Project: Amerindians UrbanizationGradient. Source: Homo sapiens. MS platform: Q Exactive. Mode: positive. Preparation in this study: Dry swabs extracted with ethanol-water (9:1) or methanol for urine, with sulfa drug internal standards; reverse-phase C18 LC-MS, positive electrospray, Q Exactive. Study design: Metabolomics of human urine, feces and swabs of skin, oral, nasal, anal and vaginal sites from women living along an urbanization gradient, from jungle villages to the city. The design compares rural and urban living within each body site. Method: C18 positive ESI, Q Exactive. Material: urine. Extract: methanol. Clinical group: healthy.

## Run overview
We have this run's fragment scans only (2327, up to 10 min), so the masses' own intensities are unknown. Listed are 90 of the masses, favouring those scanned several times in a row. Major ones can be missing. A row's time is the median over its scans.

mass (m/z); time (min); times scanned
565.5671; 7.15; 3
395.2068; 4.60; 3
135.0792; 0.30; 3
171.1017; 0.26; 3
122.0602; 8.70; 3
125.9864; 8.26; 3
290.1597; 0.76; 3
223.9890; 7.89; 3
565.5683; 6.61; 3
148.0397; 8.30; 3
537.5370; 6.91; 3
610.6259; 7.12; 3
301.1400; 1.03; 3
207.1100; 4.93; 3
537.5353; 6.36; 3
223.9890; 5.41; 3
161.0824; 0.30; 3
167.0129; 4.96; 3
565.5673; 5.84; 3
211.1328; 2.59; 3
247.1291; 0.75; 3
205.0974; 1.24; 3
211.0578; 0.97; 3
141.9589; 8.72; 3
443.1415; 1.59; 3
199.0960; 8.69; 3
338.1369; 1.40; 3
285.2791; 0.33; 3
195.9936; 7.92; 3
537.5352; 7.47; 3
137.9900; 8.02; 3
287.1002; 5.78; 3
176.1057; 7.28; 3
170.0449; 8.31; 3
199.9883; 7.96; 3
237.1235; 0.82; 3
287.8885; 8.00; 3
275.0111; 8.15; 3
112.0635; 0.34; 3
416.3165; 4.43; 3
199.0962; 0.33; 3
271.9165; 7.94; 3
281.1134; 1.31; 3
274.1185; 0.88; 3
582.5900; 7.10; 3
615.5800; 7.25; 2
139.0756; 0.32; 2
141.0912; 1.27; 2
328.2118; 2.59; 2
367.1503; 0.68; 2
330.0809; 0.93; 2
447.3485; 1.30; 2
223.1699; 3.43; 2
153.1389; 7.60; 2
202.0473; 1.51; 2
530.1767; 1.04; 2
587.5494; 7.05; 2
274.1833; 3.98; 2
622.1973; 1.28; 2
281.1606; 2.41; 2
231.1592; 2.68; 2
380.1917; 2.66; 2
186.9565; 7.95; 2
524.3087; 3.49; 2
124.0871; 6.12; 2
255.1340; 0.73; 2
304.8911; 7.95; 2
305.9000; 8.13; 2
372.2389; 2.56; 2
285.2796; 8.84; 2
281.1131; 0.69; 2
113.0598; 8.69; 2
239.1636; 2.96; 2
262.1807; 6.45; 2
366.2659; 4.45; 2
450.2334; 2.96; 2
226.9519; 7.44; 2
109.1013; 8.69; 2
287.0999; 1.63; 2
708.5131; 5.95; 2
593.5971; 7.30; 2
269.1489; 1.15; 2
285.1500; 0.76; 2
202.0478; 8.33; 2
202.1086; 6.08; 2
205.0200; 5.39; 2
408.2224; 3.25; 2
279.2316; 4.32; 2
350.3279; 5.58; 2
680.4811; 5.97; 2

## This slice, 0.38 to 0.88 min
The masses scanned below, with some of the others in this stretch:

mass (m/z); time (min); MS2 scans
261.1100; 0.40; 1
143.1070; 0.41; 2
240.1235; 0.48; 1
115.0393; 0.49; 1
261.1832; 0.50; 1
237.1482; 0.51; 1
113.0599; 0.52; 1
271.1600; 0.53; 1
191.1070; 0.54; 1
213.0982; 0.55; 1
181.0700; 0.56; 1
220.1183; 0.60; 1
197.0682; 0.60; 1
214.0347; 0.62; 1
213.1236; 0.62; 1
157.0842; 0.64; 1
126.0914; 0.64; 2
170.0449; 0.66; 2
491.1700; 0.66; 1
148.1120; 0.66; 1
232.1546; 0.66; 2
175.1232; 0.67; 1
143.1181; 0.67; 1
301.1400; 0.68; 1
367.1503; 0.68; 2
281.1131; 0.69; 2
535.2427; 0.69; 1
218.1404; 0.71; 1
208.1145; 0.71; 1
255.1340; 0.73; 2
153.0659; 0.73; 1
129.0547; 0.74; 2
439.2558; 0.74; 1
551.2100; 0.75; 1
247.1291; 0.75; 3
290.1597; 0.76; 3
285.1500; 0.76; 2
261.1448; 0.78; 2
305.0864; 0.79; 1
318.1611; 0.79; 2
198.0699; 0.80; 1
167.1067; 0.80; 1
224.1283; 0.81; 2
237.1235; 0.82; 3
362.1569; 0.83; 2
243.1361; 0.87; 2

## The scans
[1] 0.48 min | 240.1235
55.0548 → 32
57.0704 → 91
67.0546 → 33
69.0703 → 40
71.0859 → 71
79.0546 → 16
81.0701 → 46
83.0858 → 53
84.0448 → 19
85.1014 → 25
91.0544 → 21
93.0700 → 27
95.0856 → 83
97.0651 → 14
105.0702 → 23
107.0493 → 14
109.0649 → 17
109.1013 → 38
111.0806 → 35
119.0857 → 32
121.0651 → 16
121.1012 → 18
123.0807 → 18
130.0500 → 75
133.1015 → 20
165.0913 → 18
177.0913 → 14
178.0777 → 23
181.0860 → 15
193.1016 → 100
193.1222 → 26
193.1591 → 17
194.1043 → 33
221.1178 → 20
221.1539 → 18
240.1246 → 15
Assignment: Tentative composition C12H18NO4+. This spectrum alone may not be enough to confirm it.
Peaks: 55.0548 C4H7+; 57.0704 C4H9+; 67.0546 C5H7+; 69.0703 C5H9+; 71.0859 C5H11+; 79.0546 C6H7+; 81.0701 C6H9+; 83.0858 C6H11+; 84.0448 C4H6NO+; 85.1014 C6H13+; 91.0544 C7H7+; 93.0700 C7H9+; 95.0856 C7H11+; 97.0651 C6H9O+; 105.0702 C8H9+; 107.0493 C7H7O+; 109.0649 C7H9O+; 109.1013 C8H13+; 111.0806 C7H11O+; 119.0857 C9H11+; 121.0651 C8H9O+; 121.1012 C9H13+; 123.0807 C8H11O+; 130.0500 C5H8NO3+; 133.1015 C10H13+; 165.0913 C10H13O2+; 177.0913 C11H13O2+; 181.0860 C10H13O3+; 240.1246 C12H18NO4+ precursor
Structure candidates for C12H19NO5 [M+H-H2O]+, most likely first: 2-[[(E)-hept-2-enoyl]amino]pentanedioic acid, CCCCC=CC(=O)NC(CCC(=O)O)C(=O)O 20%; none of these 80%

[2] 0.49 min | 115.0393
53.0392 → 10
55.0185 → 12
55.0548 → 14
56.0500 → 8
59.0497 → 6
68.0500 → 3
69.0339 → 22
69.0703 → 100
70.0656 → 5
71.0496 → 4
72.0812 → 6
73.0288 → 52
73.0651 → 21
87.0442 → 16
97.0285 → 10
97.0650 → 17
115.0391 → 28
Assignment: C5H7O3+; most likely C5H6O3 as [M+H]+. No structure assigned.

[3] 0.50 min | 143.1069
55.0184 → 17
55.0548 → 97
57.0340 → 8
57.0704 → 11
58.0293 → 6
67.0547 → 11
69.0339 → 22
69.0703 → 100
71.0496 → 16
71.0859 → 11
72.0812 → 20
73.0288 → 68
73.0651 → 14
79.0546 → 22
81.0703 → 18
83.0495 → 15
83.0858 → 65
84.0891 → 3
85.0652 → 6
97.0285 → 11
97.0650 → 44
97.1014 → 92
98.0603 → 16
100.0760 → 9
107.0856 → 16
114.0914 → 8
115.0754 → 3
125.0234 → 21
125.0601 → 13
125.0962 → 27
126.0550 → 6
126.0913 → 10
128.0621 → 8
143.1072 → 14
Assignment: C8H15O2+; most likely C8H14O2 as [M+H]+. No structure assigned.
Peaks: 55.0184 C3H3O+; 55.0548 C4H7+; 57.0340 C3H5O+; 57.0704 C4H9+; 67.0547 C5H7+; 69.0339 C4H5O+; 69.0703 C5H9+; 71.0496 C4H7O+; 71.0859 C5H11+; 73.0288 C3H5O2+; 73.0651 C4H9O+; 79.0546 C6H7+; 81.0703 C6H9+; 83.0495 C5H7O+; 83.0858 C6H11+; 85.0652 C5H9O+; 97.0650 C6H9O+; 97.1014 C7H13+; 107.0856 C8H11+; 125.0962 C8H13O+; 143.1072 C8H15O2+ precursor
Structure candidates for C8H14O2 [M+H]+, most likely first: gamma-Octanolactone, CCCCC1CCC(=O)O1 20%; CCCC1CCCC(=O)O1 15%; 5-butan-2-yloxolan-2-one, CCC(C)C1CCC(=O)O1 3%; none of these 62%

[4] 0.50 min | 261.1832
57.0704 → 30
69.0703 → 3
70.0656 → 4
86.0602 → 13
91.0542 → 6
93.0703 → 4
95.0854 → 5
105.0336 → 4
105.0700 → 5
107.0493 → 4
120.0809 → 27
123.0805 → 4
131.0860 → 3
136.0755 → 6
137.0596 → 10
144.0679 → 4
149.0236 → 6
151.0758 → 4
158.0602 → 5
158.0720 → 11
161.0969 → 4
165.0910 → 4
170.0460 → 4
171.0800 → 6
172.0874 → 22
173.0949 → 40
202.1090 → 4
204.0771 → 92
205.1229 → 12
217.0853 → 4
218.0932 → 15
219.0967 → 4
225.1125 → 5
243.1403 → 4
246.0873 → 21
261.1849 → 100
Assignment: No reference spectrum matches. Formula: undetermined. Small ions: 105.0700 C8H9+, 91.0542 C7H7+, 57.0704 C4H9+.

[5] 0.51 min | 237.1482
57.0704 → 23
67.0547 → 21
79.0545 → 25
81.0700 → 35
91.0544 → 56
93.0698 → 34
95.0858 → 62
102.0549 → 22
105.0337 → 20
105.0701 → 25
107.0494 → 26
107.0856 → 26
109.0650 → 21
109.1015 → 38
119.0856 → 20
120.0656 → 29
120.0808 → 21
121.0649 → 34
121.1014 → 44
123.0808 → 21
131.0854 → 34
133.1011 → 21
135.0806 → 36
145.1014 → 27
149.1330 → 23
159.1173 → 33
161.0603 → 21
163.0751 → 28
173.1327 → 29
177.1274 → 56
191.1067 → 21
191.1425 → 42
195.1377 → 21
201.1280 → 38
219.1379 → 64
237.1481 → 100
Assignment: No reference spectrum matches. Formula: undetermined. Precursor loses H2O to 219.1379, 2 H2O to 201.1280, CH2O2 to 191.1425, C2H4O2 to 177.1274. Small ions: 173.1327 C13H17+, 159.1173 C12H15+, 149.1330 C11H17+, 145.1014 C11H13+, 133.1011 C10H13+, 131.0854 C10H11+, 123.0808 C8H11O+, 121.1014 C9H13+, 119.0856 C9H11+, 109.1015 C8H13+, 107.0856 C8H11+, 105.0701 C8H9+, 95.0858 C7H11+, 93.0698 C7H9+, 91.0544 C7H7+, 81.0700 C6H9+, 79.0545 C6H7+, 67.0547 C5H7+, 57.0704 C4H9+. Often a marker: 91.0544 (benzyl or tropylium); isomers are possible.

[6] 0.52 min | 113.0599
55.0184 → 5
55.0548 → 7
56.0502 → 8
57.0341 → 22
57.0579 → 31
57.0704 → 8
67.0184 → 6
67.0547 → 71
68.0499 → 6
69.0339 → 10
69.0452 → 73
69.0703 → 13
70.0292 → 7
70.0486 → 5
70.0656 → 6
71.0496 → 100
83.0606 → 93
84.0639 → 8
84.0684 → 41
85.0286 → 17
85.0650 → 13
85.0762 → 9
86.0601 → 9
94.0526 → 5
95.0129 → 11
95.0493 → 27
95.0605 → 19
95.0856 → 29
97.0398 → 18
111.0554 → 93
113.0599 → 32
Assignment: C6H9O2+; most likely C6H8O2 as [M+H]+. No structure assigned.

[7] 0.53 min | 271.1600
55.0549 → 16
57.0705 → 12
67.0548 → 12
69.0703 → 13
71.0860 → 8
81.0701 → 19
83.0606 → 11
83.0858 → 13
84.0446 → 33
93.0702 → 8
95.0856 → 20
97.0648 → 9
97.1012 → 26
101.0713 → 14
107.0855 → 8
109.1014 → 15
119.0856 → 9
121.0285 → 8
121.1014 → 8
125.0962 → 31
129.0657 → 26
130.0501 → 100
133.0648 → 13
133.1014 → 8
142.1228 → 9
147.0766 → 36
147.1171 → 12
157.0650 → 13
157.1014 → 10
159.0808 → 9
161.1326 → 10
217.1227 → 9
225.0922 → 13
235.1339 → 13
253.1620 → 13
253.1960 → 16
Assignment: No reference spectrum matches. Formula: undetermined. Small ions: 101.0713 C4H9N2O+, 84.0446 C4H6NO+, 83.0606 C4H7N2+, 71.0860 C5H11+, 69.0703 C5H9+, 67.0548 C5H7+, 57.0705 C4H9+, 55.0549 C4H7+. Often a marker: 84.0446 (glutamate or glutamine fragment); isomers are possible.

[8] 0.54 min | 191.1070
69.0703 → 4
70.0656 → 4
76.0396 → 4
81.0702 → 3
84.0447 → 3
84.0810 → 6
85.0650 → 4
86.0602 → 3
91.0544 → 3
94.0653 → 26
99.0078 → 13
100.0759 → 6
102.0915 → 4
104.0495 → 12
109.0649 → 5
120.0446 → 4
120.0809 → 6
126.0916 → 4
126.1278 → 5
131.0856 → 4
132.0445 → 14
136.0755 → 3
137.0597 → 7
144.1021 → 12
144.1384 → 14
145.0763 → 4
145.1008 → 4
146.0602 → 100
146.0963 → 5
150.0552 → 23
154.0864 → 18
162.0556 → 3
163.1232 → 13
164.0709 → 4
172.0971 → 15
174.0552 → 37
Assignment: Ion formula C12H15O2+; adduct and structure open. This scan alone may not settle the call. Much of the strong signal is not assigned to this ion.

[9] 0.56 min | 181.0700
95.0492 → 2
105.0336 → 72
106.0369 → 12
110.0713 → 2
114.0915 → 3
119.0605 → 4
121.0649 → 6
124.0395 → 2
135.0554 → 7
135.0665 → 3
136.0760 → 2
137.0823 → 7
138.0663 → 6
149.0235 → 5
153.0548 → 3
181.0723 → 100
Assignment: Tentative composition C7H9N4O2+.

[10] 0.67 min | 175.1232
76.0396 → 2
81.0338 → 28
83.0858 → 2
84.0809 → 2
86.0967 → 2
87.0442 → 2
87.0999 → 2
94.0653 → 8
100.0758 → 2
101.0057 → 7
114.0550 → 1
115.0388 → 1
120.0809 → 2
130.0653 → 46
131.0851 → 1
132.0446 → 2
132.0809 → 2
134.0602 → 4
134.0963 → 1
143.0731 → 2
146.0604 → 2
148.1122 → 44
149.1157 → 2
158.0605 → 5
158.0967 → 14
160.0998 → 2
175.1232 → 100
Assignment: Tentative composition C11H15N2+. Possibly formed in the source.
Peaks: 86.0967 C5H12N+; 94.0653 C6H8N+; 130.0653 C9H8N+; 148.1122 C10H14N+; 158.0967 C11H12N+; 175.1232 C11H15N2+ precursor

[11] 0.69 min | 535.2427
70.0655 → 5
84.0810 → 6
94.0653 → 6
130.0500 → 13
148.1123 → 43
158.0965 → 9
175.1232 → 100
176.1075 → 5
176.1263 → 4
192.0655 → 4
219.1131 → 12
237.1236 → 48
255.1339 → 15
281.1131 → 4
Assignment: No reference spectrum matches. Formula: undetermined. Small ions: 158.0965 C11H12N+, 148.1123 C10H14N+, 130.0500 C5H8NO3+, 94.0653 C6H8N+, 84.0810 C5H10N+.

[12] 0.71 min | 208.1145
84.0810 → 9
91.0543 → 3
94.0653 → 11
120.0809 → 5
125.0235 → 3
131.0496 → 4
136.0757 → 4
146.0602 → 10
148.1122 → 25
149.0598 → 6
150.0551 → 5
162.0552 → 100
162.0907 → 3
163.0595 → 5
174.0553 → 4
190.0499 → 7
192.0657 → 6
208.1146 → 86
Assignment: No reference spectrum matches. Formula: undetermined. Small ions: 148.1122 C10H14N+, 94.0653 C6H8N+, 84.0810 C5H10N+.

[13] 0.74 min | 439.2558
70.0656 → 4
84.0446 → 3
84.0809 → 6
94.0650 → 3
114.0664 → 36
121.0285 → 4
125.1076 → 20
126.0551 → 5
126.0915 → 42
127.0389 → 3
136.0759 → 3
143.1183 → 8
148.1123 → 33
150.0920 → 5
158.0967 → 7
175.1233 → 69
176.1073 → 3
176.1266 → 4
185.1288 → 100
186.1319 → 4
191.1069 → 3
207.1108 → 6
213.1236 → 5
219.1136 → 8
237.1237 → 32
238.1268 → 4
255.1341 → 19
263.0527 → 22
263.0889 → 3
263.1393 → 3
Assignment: Tentative composition C21H35N4O6+. This spectrum alone may not be enough to confirm it.
Peaks: 70.0656 C4H8N+; 84.0809 C5H10N+; 114.0664 C4H8N3O+; 125.1076 C7H13N2+; 126.0551 C6H8NO2+; 126.0915 C7H12NO+; 143.1183 C7H15N2O+; 148.1123 C10H14N+; 150.0920 C9H12NO+; 158.0967 C11H12N+; 175.1233 C11H15N2+; 185.1288 C9H17N2O2+; 213.1236 C10H17N2O3+; 219.1136 C12H15N2O2+; 237.1237 C12H17N2O3+; 255.1341 C12H19N2O4+

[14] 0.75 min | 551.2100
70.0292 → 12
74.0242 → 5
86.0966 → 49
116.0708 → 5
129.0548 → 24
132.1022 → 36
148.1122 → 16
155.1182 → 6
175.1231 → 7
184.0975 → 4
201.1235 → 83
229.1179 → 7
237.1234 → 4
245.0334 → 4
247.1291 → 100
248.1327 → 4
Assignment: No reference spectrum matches. Ranked ion formulas (unconfirmed): C22H35N2O14+, score 0.21. Small ions: 155.1182 C8H15N2O+, 148.1122 C10H14N+, 132.1022 C6H14NO2+, 86.0966 C5H12N+, 74.0242 C2H4NO2+, 70.0292 C3H4NO+. Often a marker: 86.0966 (leucine or isoleucine immonium); isomers are possible.

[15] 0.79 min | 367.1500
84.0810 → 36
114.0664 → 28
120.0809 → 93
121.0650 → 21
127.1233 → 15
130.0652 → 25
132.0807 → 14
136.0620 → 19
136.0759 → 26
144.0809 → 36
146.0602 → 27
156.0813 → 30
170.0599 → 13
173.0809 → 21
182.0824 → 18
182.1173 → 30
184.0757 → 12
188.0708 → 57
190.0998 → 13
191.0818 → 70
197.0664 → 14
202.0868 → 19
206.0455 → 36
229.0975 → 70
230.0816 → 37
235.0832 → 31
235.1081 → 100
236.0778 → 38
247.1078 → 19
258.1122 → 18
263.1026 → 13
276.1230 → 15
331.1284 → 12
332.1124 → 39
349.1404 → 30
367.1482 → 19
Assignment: Tentatively 1-beta-D-Glucopyranosyl-L-tryptophan, NC(Cc1cn(C2OC(CO)C(O)C(O)C2O)c2ccccc12)C(=O)O or a related isomer (C17H22N2O7, [M+H]+).
Peaks: 84.0810 C5H10N+; 120.0809 C8H10N+; 121.0650 C8H9O+; 127.1233 C7H15N2+; 130.0652 C9H8N+; 132.0807 C9H10N+; 136.0759 C8H10NO+; 144.0809 C10H10N+; 146.0602 C9H8NO+; 156.0813 C11H10N+; 170.0599 C11H8NO+; 173.0809 C8H13O4+; 182.0824 C9H12NO3+; 182.1173 C10H16NO2+; 184.0757 C12H10NO+; 188.0708 C11H10NO2+; 190.0998 C12H14O2+•; 191.0818 C10H11N2O2+; 197.0664 C6H13O7+; 202.0868 C12H12NO2+; 206.0455 C10H8NO4+; 229.0975 C13H13N2O2+; 230.0816 C13H12NO3+; 235.0832 C12H13NO4+•; 235.1081 C12H15N2O3+; 236.0778 C8H14NO7+; 247.1078 C13H15N2O3+; 258.1122 C15H16NO3+; 263.1026 C13H15N2O4+; 276.1230 C15H18NO4+; 331.1284 C17H19N2O5+; 332.1124 C17H18NO6+; 349.1404 C17H21N2O6+; 367.1482 C17H23N2O7+ precursor
Structure candidates for C17H22N2O7 [M+H]+, most likely first: 1-beta-D-Glucopyranosyl-L-tryptophan, NC(Cc1cn(C2OC(CO)C(O)C(O)C2O)c2ccccc12)C(=O)O 26%; Tryptophan 2-C-mannoside, NC(Cc1c(C2OC(CO)C(O)C(O)C2O)[nH]c2ccccc12)C(=O)O 5%; none of these 69%

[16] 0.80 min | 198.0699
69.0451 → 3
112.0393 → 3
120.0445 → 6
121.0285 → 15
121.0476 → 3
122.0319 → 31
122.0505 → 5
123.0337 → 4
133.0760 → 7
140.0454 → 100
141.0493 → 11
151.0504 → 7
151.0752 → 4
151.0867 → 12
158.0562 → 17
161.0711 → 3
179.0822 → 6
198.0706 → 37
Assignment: C7H9N4O3+; most likely C7H8N4O3 as [M+H]+. No structure assigned. Likely class: Imidazopyrimidines. What was isolated is the M+1 isotope of that ion.

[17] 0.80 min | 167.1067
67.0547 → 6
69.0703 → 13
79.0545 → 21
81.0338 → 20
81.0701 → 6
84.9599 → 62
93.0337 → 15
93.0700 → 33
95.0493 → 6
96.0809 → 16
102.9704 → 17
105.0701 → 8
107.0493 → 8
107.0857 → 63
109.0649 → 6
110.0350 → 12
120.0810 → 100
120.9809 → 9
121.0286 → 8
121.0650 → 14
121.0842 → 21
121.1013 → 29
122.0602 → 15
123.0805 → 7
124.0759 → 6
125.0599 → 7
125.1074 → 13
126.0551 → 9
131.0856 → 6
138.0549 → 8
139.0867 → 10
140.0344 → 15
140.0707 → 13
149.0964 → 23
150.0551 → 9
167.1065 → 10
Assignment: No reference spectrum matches. Formula: undetermined. Precursor loses H2O to 149.0964, CH2O2 to 121.1013, C2H6O to 121.0650, C2H4O2 to 107.0857. Small ions: 149.0964 C10H13O+, 125.1074 C7H13N2+, 121.1013 C9H13+, 120.0810 C8H10N+, 107.0857 C8H11+, 105.0701 C8H9+, 96.0809 C6H10N+, 93.0700 C7H9+, 81.0701 C6H9+, 81.0338 C5H5O+, 79.0545 C6H7+, 69.0703 C5H9+, 67.0547 C5H7+. Often a marker: 120.0810 (phenylalanine immonium); isomers are possible.

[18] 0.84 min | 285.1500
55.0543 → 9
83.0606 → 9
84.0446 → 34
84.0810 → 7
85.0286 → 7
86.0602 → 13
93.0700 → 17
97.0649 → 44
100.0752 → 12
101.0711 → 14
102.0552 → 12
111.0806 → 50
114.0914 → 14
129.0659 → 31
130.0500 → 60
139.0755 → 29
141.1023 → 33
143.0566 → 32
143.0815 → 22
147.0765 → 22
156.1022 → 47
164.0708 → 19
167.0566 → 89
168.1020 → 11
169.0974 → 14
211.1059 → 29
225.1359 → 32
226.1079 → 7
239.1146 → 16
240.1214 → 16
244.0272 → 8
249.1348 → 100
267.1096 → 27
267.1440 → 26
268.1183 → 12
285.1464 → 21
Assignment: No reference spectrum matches. Formula: undetermined. Small ions: 93.0700 C7H9+, 85.0286 C4H5O2+, 84.0810 C5H10N+, 84.0446 C4H6NO+, 83.0606 C4H7N2+, 55.0543 C4H7+. Often a marker: 84.0446 (glutamate or glutamine fragment); isomers are possible.

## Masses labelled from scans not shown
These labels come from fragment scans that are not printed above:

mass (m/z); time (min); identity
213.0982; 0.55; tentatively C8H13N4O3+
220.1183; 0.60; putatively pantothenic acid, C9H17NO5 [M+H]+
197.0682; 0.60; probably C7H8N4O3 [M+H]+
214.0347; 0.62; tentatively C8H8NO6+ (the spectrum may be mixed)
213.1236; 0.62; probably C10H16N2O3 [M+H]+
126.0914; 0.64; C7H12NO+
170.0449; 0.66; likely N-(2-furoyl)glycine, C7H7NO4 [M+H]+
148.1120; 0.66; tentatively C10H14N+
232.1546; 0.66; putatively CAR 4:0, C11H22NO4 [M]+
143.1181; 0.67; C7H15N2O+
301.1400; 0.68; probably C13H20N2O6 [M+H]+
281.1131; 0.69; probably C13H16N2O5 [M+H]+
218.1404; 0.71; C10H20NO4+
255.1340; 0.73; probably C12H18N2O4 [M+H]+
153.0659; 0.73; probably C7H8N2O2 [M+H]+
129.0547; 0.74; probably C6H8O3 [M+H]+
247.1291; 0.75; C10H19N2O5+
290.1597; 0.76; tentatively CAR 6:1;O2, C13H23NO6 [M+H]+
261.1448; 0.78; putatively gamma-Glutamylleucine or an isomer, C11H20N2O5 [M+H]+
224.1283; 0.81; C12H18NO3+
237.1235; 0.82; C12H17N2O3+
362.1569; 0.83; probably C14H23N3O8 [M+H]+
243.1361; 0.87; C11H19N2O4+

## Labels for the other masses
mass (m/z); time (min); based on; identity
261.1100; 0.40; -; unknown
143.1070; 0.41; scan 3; probably C8H14O2 [M+H]+
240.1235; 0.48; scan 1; tentatively C12H18NO4+
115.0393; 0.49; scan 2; probably C5H6O3 [M+H]+
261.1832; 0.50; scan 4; unknown
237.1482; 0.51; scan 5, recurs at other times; unknown (perhaps background, or a peak's tail)
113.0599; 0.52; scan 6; probably C6H8O2 [M+H]+
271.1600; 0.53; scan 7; unknown
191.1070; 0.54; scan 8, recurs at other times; probably C12H15O2+ (the spectrum may be mixed) (perhaps background, or a peak's tail)
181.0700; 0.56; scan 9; tentatively C7H9N4O2+
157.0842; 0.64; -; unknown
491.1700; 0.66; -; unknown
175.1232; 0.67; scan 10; tentatively C11H15N2+
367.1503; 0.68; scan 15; tentatively 1-beta-D-Glucopyranosyl-L-tryptophan or an isomer, C17H22N2O7 [M+H]+
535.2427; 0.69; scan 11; unknown
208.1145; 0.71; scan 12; unknown
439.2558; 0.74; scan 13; tentatively C21H35N4O6+
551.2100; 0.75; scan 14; unknown
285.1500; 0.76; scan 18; unknown
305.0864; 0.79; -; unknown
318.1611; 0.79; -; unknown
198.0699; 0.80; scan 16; perhaps an isotope peak of C7H9N4O3+
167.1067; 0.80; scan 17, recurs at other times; unknown (perhaps background, or a peak's tail)